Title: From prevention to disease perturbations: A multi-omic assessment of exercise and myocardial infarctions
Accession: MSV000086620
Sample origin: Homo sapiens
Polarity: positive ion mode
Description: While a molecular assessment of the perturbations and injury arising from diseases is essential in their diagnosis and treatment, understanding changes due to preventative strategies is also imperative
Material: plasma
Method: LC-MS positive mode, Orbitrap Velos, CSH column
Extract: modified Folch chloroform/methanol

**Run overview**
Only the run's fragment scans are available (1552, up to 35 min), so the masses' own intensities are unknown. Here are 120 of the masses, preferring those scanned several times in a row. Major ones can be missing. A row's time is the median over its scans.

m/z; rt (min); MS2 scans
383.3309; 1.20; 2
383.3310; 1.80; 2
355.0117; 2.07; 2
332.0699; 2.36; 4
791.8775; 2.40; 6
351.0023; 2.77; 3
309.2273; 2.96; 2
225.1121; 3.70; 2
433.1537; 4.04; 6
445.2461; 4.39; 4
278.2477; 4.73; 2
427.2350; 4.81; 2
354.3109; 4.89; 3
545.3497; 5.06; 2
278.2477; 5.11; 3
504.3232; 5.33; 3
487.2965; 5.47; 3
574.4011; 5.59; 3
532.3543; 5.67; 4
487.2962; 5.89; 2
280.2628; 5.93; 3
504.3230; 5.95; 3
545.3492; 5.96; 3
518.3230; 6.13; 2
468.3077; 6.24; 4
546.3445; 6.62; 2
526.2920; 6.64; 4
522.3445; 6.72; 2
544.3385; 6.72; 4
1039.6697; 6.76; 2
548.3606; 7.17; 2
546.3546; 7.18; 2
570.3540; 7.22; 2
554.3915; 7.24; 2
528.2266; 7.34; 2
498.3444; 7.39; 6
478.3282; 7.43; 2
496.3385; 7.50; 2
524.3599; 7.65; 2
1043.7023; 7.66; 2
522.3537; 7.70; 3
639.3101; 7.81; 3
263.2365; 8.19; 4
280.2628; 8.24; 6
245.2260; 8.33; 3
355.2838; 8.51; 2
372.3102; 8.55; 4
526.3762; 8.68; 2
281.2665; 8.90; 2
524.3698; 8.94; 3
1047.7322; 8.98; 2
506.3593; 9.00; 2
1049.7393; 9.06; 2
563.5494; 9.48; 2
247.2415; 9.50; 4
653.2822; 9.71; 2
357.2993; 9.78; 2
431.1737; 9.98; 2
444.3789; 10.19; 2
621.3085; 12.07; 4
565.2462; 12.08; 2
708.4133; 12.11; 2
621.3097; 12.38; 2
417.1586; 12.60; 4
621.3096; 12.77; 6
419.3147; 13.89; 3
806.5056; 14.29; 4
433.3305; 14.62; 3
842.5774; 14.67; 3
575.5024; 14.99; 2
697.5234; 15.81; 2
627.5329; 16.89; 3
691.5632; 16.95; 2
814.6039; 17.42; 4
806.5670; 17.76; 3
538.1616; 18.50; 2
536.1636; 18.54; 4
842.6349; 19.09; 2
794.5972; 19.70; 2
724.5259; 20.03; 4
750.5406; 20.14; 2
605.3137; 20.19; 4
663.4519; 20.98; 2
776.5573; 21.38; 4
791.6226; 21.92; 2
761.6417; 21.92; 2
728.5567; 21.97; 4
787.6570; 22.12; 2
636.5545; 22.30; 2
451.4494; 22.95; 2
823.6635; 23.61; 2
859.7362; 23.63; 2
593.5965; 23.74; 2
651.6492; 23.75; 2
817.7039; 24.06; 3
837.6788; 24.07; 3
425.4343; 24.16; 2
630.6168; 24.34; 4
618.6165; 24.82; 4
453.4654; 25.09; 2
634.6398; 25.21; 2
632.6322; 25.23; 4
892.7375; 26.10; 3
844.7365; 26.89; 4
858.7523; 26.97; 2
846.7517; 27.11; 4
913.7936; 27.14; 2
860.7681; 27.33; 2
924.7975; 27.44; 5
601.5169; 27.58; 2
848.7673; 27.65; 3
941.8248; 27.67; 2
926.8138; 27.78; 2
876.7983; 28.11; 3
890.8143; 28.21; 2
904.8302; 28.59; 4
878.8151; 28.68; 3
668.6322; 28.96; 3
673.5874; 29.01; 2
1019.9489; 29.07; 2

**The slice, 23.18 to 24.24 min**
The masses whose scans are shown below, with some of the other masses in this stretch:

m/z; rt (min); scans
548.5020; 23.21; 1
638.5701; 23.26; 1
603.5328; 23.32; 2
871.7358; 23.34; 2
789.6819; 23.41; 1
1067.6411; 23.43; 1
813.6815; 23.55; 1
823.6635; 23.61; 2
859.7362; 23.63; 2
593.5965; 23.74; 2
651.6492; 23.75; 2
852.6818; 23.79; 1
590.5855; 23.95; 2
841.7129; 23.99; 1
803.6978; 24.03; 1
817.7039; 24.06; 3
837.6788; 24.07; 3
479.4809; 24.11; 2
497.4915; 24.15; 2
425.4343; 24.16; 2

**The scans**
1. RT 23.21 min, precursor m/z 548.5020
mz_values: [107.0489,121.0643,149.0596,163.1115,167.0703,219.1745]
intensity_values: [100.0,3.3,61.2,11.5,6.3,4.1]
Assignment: Likely Irganox 1076, CCCCCCCCCCCCCCCCCCOC(=O)CCc1cc(C(C)(C)C)c(O)c(C(C)(C)C)c1 or a close isomer (C35H62O3, [M+NH4]+). Confidence 0.82. Class: Fatty Acyls.
Peak assignments:
  219.1745 = C15H23O+
  167.0703 = C9H11O3+
  163.1115 = C11H15O+
  149.0596 = C9H9O2+
  107.0489 = C7H7O+

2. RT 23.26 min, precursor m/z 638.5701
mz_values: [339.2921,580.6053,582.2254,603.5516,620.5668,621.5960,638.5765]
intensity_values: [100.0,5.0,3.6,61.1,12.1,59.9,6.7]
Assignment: Ion formula probably C39H76NO5+. A better scan would help confirm this. Some main peaks are unassigned, so the spectrum may be mixed.

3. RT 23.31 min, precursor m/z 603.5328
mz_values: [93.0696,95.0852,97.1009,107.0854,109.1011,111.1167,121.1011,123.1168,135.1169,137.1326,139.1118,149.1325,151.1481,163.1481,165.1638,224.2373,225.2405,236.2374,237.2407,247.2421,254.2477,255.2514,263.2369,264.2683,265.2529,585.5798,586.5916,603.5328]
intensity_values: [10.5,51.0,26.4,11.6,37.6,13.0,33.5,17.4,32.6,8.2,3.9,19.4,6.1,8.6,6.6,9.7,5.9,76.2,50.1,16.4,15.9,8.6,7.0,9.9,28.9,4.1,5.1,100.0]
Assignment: The ion is C39H71O4+. Confidence 0.94. Class: Glycerolipids.
Peak assignments:
  603.5328 = C39H71O4+ precursor
  265.2529 = C18H33O+
  263.2369 = C18H31O+
  247.2421 = C18H31+
  165.1638 = C12H21+
  163.1481 = C12H19+
  151.1481 = C11H19+
  149.1325 = C11H17+
  139.1118 = C9H15O+
  137.1326 = C10H17+
  135.1169 = C10H15+
  123.1168 = C9H15+
  121.1011 = C9H13+
  111.1167 = C8H15+
  109.1011 = C8H13+
  107.0854 = C8H11+
  97.1009 = C7H13+
  95.0852 = C7H11+
  93.0696 = C7H9+

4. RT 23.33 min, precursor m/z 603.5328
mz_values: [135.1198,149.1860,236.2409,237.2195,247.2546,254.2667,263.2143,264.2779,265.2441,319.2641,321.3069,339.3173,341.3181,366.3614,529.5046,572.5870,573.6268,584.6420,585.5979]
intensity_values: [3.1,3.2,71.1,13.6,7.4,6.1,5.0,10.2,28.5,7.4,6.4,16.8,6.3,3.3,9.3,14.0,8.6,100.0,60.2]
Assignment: Ion formula probably C39H71O4+. Some main peaks are unassigned, so the spectrum may be mixed.

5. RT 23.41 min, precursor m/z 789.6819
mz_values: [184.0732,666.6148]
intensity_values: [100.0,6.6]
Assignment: Lipid: SM 40:0;O2 (C45H93N2O6P, [M+H]+).
Peak assignments:
  184.0732 = C5H15NO4P+

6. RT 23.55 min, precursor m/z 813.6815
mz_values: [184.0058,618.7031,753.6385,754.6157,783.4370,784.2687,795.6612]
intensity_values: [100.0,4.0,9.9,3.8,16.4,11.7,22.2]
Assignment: Ion formula probably C47H94N2O6P+. A better scan would help confirm this.

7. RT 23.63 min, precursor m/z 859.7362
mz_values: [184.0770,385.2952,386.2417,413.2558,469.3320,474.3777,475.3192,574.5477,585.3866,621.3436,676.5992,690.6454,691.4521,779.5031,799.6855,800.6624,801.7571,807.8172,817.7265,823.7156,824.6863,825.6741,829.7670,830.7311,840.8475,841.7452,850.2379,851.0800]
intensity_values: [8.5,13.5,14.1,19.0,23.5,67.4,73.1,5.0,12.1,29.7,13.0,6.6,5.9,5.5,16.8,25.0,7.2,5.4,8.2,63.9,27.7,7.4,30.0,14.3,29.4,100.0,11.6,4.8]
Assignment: Precursor loses 2 H2O to 823.7156, C3H9N to 800.6624.

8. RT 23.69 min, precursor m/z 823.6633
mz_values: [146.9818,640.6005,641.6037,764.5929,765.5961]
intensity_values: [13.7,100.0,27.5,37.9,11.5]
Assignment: C46H93N2NaO6P+; most likely C46H93N2O6P as [M+Na]+. No structure assigned. Confidence 0.90.
Peak assignments:
  764.5929 = C43H84NNaO6P+ loss of C3H9N
  146.9818 = C2H5NaO4P+

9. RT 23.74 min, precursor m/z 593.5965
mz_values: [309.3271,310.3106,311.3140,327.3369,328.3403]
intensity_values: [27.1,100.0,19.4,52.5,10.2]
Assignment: Likely CCCCCCCCCCCCCCCCCC(=O)NCCNC(=O)CCCCCCCCCCCCCCCCC or a close isomer (C38H76N2O2, [M+H]+). Confidence 0.75.
Peak assignments:
  327.3369 = C20H43N2O+
  310.3106 = C20H40NO+
  309.3271 = C20H41N2+

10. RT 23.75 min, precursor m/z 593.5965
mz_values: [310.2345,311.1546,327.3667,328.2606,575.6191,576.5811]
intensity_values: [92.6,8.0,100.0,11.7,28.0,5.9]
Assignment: Ion formula probably C38H77N2O2+. A better scan would help confirm this. Some main peaks are unassigned, so the spectrum may be mixed.

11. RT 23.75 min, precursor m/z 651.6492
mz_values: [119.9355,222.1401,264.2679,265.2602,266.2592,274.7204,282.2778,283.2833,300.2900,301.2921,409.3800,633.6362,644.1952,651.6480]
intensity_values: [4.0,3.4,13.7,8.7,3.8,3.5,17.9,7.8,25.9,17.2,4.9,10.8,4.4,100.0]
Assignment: Reads as inorganic or metal-containing ion. A better scan would help confirm this. Confidence 0.78.

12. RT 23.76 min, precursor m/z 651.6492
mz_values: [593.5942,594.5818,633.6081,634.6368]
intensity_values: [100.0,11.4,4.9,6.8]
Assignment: Reads as inorganic or metal-containing ion. A better scan would help confirm this. Confidence 0.78.

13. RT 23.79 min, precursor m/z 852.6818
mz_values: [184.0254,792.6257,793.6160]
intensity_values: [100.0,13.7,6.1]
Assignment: Ion formula probably C50H95NO7P+. A better scan would help confirm this.

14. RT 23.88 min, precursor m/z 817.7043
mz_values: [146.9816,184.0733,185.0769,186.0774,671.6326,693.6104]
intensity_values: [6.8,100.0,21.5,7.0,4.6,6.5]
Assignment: Ion formula probably C47H96N2O6P+. The selected precursor is its M+2 isotope peak. Confidence 0.59.

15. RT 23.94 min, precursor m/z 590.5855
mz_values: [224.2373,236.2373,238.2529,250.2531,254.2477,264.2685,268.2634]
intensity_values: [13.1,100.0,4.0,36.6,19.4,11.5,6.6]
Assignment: The ion is C39H76NO2+. Confidence 0.99. Class: Sphingolipids.
Peak assignments:
  268.2634 = C17H34NO+
  264.2685 = C18H34N+
  254.2477 = C16H32NO+
  250.2531 = C17H32N+
  236.2373 = C16H30N+
  224.2373 = C15H30N+

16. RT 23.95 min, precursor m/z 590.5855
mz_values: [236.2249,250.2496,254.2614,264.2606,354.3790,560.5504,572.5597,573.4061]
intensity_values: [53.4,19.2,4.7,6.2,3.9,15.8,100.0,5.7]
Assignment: Ion formula probably C39H76NO2+. Some main peaks are unassigned, so the spectrum may be mixed.

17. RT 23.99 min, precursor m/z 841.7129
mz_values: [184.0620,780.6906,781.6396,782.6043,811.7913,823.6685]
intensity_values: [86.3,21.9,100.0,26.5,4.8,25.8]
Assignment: Ion formula probably C49H98N2O6P+. A better scan would help confirm this.

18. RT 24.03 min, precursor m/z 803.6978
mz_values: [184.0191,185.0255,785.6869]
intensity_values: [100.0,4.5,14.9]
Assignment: Ion formula probably C46H96N2O6P+. A better scan would help confirm this.

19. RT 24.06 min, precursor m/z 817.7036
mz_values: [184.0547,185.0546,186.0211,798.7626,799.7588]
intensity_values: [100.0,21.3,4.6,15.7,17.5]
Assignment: Ion formula probably C47H96N2O6P+. The selected precursor is its M+2 isotope peak.

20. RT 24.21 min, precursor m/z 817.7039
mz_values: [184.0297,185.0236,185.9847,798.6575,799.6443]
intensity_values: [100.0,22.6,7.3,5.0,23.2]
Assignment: Ion formula probably C47H96N2O6P+. The selected precursor is its M+2 isotope peak.

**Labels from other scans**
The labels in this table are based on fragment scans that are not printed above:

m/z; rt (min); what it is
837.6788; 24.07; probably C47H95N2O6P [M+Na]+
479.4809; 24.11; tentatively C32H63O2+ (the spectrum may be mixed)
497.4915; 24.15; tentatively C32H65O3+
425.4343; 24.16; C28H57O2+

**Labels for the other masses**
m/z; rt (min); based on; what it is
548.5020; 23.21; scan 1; likely Irganox 1076 or an isomer, C35H62O3 [M+NH4]+, usually a lab contaminant
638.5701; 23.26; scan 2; tentatively C39H76NO5+ (the spectrum may be mixed)
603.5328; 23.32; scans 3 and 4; C39H71O4+
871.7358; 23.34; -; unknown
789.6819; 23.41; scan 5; SM 40:0;O2, C45H93N2O6P [M+H]+
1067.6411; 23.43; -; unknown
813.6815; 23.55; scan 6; tentatively C47H94N2O6P+
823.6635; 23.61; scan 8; probably C46H93N2O6P [M+Na]+
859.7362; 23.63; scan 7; unknown
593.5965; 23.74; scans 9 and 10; likely CCCCCCCCCCCCCCCCCC(=O)NCCNC(=O)CCCCCCCCCCCCCCCCC or an isomer, C38H76N2O2 [M+H]+, usually a lab contaminant
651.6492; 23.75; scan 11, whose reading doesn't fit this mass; unknown
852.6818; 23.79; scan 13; tentatively C50H95NO7P+
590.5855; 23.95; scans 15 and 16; C39H76NO2+
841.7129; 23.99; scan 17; tentatively C49H98N2O6P+
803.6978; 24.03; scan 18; tentatively C46H96N2O6P+
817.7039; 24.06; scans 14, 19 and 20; perhaps an isotope peak of C47H96N2O6P+